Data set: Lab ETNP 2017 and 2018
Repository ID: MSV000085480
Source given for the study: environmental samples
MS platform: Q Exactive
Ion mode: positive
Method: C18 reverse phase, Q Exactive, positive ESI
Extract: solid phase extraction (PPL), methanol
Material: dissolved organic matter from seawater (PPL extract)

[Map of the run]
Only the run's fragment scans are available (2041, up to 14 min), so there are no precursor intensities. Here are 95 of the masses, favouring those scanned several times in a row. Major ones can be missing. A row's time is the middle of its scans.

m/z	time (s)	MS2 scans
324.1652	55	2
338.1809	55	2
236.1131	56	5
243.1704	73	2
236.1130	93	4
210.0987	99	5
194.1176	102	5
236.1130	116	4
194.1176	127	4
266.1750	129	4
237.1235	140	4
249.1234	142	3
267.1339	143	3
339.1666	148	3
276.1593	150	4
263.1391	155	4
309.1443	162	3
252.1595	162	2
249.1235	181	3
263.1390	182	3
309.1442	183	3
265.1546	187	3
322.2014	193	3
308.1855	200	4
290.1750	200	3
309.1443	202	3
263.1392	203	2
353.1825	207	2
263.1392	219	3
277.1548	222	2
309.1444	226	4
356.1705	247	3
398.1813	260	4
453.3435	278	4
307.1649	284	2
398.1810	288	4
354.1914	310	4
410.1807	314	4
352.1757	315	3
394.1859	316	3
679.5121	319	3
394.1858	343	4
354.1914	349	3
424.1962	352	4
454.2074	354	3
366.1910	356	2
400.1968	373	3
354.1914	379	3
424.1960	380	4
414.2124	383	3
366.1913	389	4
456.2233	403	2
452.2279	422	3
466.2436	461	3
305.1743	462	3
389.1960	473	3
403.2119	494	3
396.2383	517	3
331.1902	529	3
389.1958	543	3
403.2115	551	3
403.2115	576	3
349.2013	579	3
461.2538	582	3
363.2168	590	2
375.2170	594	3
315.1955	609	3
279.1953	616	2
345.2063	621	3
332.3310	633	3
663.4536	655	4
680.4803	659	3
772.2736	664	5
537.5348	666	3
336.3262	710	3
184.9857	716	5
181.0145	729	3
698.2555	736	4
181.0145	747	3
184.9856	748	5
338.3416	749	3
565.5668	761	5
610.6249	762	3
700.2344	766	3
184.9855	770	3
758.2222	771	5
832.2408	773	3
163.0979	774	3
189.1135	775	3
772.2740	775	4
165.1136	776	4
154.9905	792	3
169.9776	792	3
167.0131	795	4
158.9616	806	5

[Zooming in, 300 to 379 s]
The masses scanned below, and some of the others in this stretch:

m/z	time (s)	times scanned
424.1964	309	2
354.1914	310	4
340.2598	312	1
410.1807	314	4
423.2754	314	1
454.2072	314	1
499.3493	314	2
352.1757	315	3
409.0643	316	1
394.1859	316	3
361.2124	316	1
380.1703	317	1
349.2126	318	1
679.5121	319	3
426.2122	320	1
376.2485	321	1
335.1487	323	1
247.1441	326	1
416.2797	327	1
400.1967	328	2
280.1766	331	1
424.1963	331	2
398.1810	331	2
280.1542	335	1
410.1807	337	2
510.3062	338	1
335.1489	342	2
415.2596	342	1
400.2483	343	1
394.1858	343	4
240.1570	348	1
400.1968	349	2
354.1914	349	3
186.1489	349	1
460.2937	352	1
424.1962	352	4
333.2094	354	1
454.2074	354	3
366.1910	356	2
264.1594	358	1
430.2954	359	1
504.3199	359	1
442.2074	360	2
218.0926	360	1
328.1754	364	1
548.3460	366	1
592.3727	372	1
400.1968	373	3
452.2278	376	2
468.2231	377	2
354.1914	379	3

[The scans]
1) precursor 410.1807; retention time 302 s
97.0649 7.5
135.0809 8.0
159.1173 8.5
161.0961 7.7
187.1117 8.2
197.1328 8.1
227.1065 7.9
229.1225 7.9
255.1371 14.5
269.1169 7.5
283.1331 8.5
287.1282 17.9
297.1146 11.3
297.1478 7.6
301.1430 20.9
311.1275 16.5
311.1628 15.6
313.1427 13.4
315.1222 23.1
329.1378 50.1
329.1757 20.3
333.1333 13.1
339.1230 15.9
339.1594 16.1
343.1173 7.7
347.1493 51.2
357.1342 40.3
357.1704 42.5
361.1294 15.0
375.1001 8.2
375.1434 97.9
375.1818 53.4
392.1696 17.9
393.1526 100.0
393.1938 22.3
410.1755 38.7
C20H28NO8+; most likely C20H24O8 as [M+NH4]+. No structure assigned.
Peak assignments: 97.0649 C6H9O+; 135.0809 C9H11O+; 159.1173 C12H15+; 161.0961 C11H13O+; 187.1117 C13H15O+; 197.1328 C15H17+; 227.1065 C15H15O2+; 229.1225 C15H17O2+; 255.1371 C17H19O2+; 269.1169 C17H17O3+; 283.1331 C18H19O3+; 287.1282 C17H19O4+; 297.1478 C19H21O3+; 301.1430 C18H21O4+; 311.1275 C19H19O4+; 313.1427 C19H21O4+; 315.1222 C18H19O5+; 329.1378 C19H21O5+; 333.1333 C18H21O6+ loss of C2H7NO2; 339.1230 C20H19O5+; 343.1173 C19H19O6+; 347.1493 C19H23O6+ loss of CH5NO2; 357.1342 C20H21O6+ loss of 2 H2O + NH3; 375.1434 C20H23O7+ loss of H2O + NH3; 392.1696 C20H26NO7+ loss of H2O

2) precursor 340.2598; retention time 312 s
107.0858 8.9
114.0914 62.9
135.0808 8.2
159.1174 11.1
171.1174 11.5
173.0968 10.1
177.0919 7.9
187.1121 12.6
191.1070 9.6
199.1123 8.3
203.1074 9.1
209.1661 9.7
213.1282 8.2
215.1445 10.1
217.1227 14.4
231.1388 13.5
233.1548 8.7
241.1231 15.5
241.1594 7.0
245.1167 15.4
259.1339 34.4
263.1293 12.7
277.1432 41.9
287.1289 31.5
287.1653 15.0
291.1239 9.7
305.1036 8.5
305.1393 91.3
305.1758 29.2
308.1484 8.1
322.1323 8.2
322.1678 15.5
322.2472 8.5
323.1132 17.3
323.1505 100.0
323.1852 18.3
Tentative composition C18H34N3O3+. The call may need more than this one scan. Much of the strong signal is not assigned to this ion.

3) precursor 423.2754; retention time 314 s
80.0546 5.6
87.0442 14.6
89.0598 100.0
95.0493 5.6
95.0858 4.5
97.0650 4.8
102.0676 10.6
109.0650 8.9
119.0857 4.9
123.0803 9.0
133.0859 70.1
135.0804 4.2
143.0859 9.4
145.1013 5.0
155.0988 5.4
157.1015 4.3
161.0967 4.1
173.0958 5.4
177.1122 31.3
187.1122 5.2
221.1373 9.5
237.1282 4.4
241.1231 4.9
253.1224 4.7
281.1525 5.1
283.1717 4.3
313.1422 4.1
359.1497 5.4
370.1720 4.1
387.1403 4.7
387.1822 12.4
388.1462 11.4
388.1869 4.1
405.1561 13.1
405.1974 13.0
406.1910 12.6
Fragments with one fitting formula: 145.1013 C11H13+, 143.0859 C11H11+, 133.0859 C6H13O3+, 123.0803 C8H11O+, 109.0650 C7H9O+, 95.0493 C6H7O+, 89.0598 C4H9O2+, 87.0442 C4H7O2+. Commonly read as 133.0859 (polyethylene glycol unit), 89.0598 (polyethylene glycol unit), though other structures fit. Ranked ion formulas (unconfirmed): C24H39O6+ 0.17.

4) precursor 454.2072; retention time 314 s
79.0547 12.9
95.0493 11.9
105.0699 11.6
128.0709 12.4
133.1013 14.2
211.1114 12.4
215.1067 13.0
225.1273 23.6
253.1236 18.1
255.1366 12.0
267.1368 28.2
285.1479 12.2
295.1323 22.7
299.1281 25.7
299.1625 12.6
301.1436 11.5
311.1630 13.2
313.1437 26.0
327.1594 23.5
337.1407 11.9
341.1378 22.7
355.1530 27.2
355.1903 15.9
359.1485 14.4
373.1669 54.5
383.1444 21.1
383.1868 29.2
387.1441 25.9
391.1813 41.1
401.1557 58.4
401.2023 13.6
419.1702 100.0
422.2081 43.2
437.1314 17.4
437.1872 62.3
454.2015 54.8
Neutral losses: H2O + NH3 to 419.1702. Fragments with one fitting formula: 133.1013 C10H13+, 128.0709 C6H10NO2+, 105.0699 C8H9+, 95.0493 C6H7O+, 79.0547 C6H7+.

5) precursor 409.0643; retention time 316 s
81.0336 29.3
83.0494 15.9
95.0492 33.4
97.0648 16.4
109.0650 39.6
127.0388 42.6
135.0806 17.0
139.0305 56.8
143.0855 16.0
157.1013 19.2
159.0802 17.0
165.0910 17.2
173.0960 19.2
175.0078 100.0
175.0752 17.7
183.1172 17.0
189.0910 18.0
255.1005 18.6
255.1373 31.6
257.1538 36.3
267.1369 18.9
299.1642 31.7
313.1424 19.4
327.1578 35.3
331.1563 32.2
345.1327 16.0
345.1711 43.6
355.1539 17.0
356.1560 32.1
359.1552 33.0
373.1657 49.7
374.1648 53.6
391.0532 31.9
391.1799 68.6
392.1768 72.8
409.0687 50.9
Neutral losses: H2O to 391.0532. Fragments with one fitting formula: 157.1013 C12H13+, 143.0855 C11H11+, 135.0806 C9H11O+, 127.0388 C6H7O3+, 109.0650 C7H9O+, 97.0648 C6H9O+, 95.0492 C6H7O+, 83.0494 C5H7O+, 81.0336 C5H5O+.

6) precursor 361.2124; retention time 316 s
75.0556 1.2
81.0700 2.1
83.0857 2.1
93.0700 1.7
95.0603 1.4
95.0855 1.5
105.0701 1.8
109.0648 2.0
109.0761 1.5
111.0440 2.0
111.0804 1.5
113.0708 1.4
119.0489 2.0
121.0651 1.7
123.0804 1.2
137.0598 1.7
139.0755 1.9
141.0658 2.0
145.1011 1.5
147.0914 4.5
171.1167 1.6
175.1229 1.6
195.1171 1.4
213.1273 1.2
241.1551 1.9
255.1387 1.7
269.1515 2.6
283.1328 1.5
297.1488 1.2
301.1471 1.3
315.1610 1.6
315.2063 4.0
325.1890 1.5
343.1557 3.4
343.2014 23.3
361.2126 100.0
Ion formula C20H29N2O4+; adduct and structure open.
Peak assignments: 75.0556 C2H7N2O+; 81.0700 C6H9+; 83.0857 C6H11+; 93.0700 C7H9+; 95.0603 C5H7N2+; 95.0855 C7H11+; 105.0701 C8H9+; 109.0648 C7H9O+; 109.0761 C6H9N2+; 111.0440 C6H7O2+; 111.0804 C7H11O+; 113.0708 C5H9N2O+; 119.0489 C8H7O+; 121.0651 C8H9O+; 123.0804 C8H11O+; 137.0598 C8H9O2+; 139.0755 C8H11O2+; 141.0658 C6H9N2O2+; 145.1011 C11H13+; 147.0914 C9H11N2+; 171.1167 C13H15+; 175.1229 C11H15N2+; 195.1171 C15H15+; 213.1273 C15H17O+; 241.1551 C12H21N2O3+; 255.1387 C17H19O2+; 283.1328 C18H19O3+; 297.1488 C19H21O3+; 315.2063 C19H27N2O2+ loss of CH2O2; 343.2014 C20H27N2O3+ loss of H2O; 361.2126 C20H29N2O4+ (precursor)

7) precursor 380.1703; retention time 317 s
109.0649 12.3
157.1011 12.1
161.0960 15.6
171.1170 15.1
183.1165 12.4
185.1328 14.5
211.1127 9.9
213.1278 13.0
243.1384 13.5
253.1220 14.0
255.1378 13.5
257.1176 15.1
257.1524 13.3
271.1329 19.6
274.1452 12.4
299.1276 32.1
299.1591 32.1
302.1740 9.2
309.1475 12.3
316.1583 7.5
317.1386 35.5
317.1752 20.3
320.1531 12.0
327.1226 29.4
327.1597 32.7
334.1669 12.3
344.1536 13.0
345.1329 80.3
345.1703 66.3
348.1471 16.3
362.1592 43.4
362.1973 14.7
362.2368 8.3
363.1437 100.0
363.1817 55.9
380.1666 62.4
Neutral losses: NH3 to 363.1437, H2O to 362.1592, H2O + NH3 to 345.1329. Fragments with one fitting formula: 171.1170 C13H15+, 157.1011 C12H13+, 109.0649 C7H9O+.

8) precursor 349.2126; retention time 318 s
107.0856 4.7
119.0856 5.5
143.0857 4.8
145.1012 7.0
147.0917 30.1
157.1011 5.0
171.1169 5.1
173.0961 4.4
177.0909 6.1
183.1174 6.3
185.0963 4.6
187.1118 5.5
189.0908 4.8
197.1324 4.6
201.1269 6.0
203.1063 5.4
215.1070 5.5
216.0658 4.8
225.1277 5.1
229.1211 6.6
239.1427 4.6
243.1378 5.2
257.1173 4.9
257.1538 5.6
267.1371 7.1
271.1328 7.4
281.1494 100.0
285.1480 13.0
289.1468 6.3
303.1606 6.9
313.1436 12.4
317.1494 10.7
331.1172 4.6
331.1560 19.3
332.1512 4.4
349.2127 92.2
Tentative composition C19H29N2O4+.
Peak assignments: 107.0856 C8H11+; 119.0856 C9H11+; 143.0857 C11H11+; 145.1012 C11H13+; 147.0917 C9H11N2+; 157.1011 C12H13+; 171.1169 C13H15+; 173.0961 C12H13O+; 177.0909 C11H13O2+; 183.1174 C14H15+; 185.0963 C13H13O+; 187.1118 C13H15O+; 189.0908 C12H13O2+; 197.1324 C15H17+; 201.1269 C14H17O+; 203.1063 C13H15O2+; 215.1070 C14H15O2+; 225.1277 C16H17O+; 239.1427 C17H19O+; 243.1378 C16H19O2+; 257.1173 C16H17O3+; 257.1538 C17H21O2+ loss of C2H8N2O2; 267.1371 C18H19O2+; 271.1328 C17H19O3+; 281.1494 C14H21N2O4+ loss of C5H8; 285.1480 C18H21O3+; 349.2127 C19H29N2O4+ (precursor)

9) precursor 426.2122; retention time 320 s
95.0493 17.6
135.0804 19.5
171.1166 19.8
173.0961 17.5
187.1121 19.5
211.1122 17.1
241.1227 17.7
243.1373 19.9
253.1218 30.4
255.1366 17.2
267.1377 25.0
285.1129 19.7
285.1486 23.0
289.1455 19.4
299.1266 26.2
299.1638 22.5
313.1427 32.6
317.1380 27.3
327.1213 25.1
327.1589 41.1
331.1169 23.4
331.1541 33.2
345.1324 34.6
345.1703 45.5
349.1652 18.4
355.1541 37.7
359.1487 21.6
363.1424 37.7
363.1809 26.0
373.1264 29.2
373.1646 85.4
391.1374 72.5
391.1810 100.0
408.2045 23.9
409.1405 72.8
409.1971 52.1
C21H32NO8+; most likely C21H28O8 as [M+NH4]+. No structure assigned.
Peak assignments: 95.0493 C6H7O+; 135.0804 C9H11O+; 171.1166 C13H15+; 173.0961 C12H13O+; 187.1121 C13H15O+; 211.1122 C15H15O+; 243.1373 C16H19O2+; 267.1377 C18H19O2+; 285.1486 C18H21O3+; 289.1455 C20H19NO+•; 299.1638 C19H23O3+; 313.1427 C19H21O4+; 317.1380 C18H21O5+; 327.1589 C20H23O4+; 331.1169 C18H19O6+; 331.1541 C19H23O5+; 345.1324 C19H21O6+; 345.1703 C20H25O5+; 349.1652 C19H25O6+ loss of C2H7NO2; 355.1541 C21H23O5+; 359.1487 C20H23O6+; 363.1809 C20H27O6+ loss of CH5NO2; 373.1646 C21H25O6+ loss of 2 H2O + NH3

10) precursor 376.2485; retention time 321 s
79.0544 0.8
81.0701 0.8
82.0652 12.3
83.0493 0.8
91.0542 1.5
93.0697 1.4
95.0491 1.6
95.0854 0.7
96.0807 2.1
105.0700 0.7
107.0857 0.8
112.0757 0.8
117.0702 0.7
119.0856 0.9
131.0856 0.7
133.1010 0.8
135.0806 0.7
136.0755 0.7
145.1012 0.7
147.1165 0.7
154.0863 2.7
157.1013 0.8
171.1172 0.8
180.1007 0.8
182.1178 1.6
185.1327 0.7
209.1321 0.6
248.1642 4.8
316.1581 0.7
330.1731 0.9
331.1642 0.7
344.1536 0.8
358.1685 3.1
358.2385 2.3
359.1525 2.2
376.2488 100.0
C22H34NO4+; most likely C22H33NO4 as [M+H]+. No structure assigned.
Peak assignments: 79.0544 C6H7+; 81.0701 C6H9+; 82.0652 C5H8N+; 83.0493 C5H7O+; 91.0542 C7H7+; 93.0697 C7H9+; 95.0491 C6H7O+; 95.0854 C7H11+; 96.0807 C6H10N+; 105.0700 C8H9+; 107.0857 C8H11+; 112.0757 C6H10NO+; 117.0702 C9H9+; 119.0856 C9H11+; 131.0856 C10H11+; 133.1010 C10H13+; 135.0806 C9H11O+; 136.0755 C8H10NO+; 145.1012 C11H13+; 147.1165 C11H15+; 154.0863 C8H12NO2+; 157.1013 C12H13+; 171.1172 C13H15+; 182.1178 C10H16NO2+; 185.1327 C14H17+; 248.1642 C15H22NO2+; 358.2385 C22H32NO3+ loss of H2O; 376.2488 C22H34NO4+ (precursor)

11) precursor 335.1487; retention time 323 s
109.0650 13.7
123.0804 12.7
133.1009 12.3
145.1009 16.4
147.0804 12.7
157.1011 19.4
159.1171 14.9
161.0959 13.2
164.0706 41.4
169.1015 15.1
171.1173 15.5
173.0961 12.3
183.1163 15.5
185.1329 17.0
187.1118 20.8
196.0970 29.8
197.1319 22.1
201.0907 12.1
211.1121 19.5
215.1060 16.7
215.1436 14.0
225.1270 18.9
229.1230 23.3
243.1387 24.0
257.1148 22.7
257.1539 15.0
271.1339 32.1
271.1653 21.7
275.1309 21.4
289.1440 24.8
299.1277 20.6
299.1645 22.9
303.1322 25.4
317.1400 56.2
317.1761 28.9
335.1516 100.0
Neutral losses: 2 H2O to 299.1277, CH2O2 to 289.1440, C6H10O5 to 173.0961, C6H8O6 to 159.1171. Fragments with one fitting formula: 171.1173 C13H15+, 169.1015 C13H13+, 159.1171 C12H15+, 157.1011 C12H13+, 145.1009 C11H13+, 133.1009 C10H13+, 123.0804 C8H11O+, 109.0650 C7H9O+.

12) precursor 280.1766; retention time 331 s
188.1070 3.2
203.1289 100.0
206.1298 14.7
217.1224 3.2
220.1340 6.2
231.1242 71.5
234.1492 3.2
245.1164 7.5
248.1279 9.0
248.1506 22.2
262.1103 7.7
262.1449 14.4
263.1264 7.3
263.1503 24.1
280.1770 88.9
C13H22N5O2+; most likely C13H21N5O2 as [M+H]+. No structure assigned.
Peak assignments: 203.1289 C11H15N4+ loss of C2H7NO2; 231.1242 C12H15N4O+; 248.1506 C12H18N5O+ loss of CH4O; 263.1503 C13H19N4O2+ loss of NH3; 280.1770 C13H22N5O2+ (precursor)

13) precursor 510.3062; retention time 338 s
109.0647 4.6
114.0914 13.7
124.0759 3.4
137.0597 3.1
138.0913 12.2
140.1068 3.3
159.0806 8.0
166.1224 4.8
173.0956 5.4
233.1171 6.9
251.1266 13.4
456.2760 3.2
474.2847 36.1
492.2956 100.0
Ion formula C27H44NO8+; adduct and structure open.
Peak assignments: 109.0647 C7H9O+; 114.0914 C6H12NO+; 138.0913 C8H12NO+; 159.0806 C11H11O+; 166.1224 C10H16NO+; 173.0956 C12H13O+; 233.1171 C14H17O3+; 474.2847 C27H40NO6+ loss of 2 H2O; 492.2956 C27H42NO7+ loss of H2O

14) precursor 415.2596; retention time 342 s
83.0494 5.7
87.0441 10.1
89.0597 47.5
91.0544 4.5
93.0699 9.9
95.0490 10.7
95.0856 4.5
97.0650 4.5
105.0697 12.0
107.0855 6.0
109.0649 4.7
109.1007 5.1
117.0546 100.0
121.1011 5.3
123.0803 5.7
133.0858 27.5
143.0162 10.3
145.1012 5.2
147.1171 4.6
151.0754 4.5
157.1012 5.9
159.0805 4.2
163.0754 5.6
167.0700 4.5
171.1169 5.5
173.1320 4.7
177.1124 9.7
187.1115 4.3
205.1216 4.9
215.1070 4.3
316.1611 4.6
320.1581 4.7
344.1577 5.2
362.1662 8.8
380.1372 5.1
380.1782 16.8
Fragments with one fitting formula: 171.1169 C13H15+, 157.1012 C12H13+, 145.1012 C11H13+, 133.0858 C6H13O3+, 123.0803 C8H11O+, 121.1011 C9H13+, 117.0546 C5H9O3+, 109.1007 C8H13+, 107.0855 C8H11+, 105.0697 C8H9+, 95.0490 C6H7O+, 93.0699 C7H9+, 89.0597 C4H9O2+, 87.0441 C4H7O2+, 83.0494 C5H7O+. Commonly read as 133.0858 (polyethylene glycol unit), 89.0597 (polyethylene glycol unit), though other structures fit. Ranked ion formulas (unconfirmed): C22H40O5P+ 0.08.

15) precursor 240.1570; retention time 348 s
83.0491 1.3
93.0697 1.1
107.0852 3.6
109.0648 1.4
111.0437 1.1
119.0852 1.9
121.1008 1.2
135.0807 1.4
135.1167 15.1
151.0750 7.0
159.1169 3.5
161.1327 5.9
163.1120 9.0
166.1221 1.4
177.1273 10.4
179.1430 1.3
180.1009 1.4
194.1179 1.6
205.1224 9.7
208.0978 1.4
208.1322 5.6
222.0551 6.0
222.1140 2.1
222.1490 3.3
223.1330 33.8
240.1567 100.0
No annotation.

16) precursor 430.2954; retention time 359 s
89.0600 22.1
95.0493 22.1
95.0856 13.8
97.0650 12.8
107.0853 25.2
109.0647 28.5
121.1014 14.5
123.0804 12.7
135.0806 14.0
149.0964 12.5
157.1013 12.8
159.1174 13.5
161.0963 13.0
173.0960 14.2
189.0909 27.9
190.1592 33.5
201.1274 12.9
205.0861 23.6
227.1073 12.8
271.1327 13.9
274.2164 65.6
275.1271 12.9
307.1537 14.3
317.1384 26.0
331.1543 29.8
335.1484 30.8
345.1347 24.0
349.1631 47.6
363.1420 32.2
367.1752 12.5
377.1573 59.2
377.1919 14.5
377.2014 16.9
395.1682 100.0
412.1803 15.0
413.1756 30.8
Fragments with one fitting formula: 157.1013 C12H13+, 149.0964 C10H13O+, 135.0806 C9H11O+, 123.0804 C8H11O+, 121.1014 C9H13+, 109.0647 C7H9O+, 107.0853 C8H11+, 97.0650 C6H9O+, 95.0856 C7H11+, 95.0493 C6H7O+, 89.0600 C4H9O2+. Commonly read as 89.0600 (polyethylene glycol unit), though other structures fit.

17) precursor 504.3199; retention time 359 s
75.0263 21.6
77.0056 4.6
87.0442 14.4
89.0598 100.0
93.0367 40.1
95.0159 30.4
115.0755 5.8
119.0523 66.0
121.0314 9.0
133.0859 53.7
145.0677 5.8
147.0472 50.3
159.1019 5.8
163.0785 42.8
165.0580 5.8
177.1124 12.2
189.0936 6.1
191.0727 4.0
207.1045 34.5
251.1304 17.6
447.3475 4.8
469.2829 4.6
Fragments with one fitting formula: 159.1019 C8H15O3+, 133.0859 C6H13O3+, 115.0755 C6H11O2+, 89.0598 C4H9O2+, 87.0442 C4H7O2+. Commonly read as 133.0859 (polyethylene glycol unit), 89.0598 (polyethylene glycol unit), though other structures fit.

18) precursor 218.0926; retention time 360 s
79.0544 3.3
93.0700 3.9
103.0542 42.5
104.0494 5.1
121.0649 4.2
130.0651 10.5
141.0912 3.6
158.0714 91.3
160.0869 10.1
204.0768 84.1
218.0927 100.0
C11H12N3O2+; most likely C11H11N3O2 as [M+H]+. No structure assigned. Likely class: Diazanaphthalenes.
Peak assignments: 93.0700 C7H9+; 103.0542 C8H7+; 104.0494 C7H6N+; 121.0649 C8H9O+ loss of C3H3N3O; 130.0651 C9H8N+ loss of C2H4N2O2; 158.0714 C9H8N3+ loss of C2H4O2; 160.0869 C9H10N3+ loss of C2H2O2; 204.0768 C10H10N3O2+ loss of CH2; 218.0927 C11H12N3O2+ (precursor)
Chance of each structure for C11H11N3O2 [M+H]+: COC(=O)c1nnc2cc(C)c(C)cc2n1 (in silico) (0.14); not listed (0.86)

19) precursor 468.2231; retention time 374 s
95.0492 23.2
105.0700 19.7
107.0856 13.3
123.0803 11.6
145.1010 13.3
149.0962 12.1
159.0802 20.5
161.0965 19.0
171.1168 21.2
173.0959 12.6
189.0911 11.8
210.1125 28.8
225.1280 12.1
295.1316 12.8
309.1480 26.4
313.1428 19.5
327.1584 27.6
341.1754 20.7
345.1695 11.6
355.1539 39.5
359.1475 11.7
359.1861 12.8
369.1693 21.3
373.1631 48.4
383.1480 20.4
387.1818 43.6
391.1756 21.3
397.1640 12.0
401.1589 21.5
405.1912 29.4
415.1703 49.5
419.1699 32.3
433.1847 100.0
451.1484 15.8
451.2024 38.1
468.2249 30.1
Ion formula C23H34NO9+; adduct and structure open.
Peak assignments: 95.0492 C6H7O+; 105.0700 C8H9+; 107.0856 C8H11+; 123.0803 C8H11O+; 145.1010 C11H13+; 149.0962 C10H13O+; 159.0802 C11H11O+; 161.0965 C11H13O+; 171.1168 C13H15+; 173.0959 C12H13O+; 189.0911 C12H13O2+; 210.1125 C11H16NO3+; 225.1280 C16H17O+; 309.1480 C20H21O3+; 327.1584 C20H23O4+; 341.1754 C21H25O4+; 345.1695 C20H25O5+; 355.1539 C21H23O5+; 359.1861 C21H27O5+; 369.1693 C22H25O5+; 383.1480 C22H23O6+; 391.1756 C21H27O7+ loss of C2H7NO2; 397.1640 C23H25O6+; 401.1589 C22H25O7+; 405.1912 C22H29O7+ loss of CH5NO2; 419.1699 C22H27O8+; 433.1847 C23H29O8+ loss of H2O + NH3; 468.2249 C23H34NO9+ (precursor)

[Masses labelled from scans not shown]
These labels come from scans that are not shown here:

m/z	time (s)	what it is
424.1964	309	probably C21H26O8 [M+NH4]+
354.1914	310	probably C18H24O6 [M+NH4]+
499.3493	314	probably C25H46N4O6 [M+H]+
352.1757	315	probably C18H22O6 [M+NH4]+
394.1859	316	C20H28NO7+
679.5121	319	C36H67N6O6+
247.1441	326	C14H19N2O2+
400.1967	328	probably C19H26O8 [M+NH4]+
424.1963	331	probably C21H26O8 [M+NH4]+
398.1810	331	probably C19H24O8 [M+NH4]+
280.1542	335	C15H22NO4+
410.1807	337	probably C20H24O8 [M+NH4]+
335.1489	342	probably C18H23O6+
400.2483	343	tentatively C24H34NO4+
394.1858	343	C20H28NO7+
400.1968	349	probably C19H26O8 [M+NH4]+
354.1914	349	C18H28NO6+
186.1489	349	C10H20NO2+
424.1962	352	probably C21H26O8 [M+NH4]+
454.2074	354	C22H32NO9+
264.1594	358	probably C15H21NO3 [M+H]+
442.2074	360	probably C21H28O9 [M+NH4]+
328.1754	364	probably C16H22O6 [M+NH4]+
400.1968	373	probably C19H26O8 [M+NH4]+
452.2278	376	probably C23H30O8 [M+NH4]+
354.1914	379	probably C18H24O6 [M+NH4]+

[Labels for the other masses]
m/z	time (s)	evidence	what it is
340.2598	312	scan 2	tentatively C18H34N3O3+ (the spectrum may be mixed)
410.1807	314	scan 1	probably C20H24O8 [M+NH4]+
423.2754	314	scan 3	unassigned
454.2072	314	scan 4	unassigned
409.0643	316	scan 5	unassigned
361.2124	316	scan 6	C20H29N2O4+
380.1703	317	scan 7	unassigned
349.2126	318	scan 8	tentatively C19H29N2O4+
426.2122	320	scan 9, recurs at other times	probably C21H28O8 [M+NH4]+ (perhaps background, or a peak's tail)
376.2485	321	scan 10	probably C22H33NO4 [M+H]+
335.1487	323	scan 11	unassigned
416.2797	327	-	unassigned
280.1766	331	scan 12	probably C13H21N5O2 [M+H]+
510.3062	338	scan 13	C27H44NO8+
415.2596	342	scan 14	unassigned
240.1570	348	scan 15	unassigned
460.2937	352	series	likely a PEG-type polymer or detergent, in a series with steps of C2H4O
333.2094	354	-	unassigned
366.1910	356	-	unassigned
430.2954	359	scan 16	unassigned
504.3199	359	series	likely a PEG-type polymer or detergent, in a series with steps of C2H4O
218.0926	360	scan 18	probably C11H11N3O2 [M+H]+
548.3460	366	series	likely a PEG-type polymer or detergent, in a series with steps of C2H4O
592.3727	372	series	likely a PEG-type polymer or detergent, in a series with steps of C2H4O
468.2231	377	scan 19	C23H34NO9+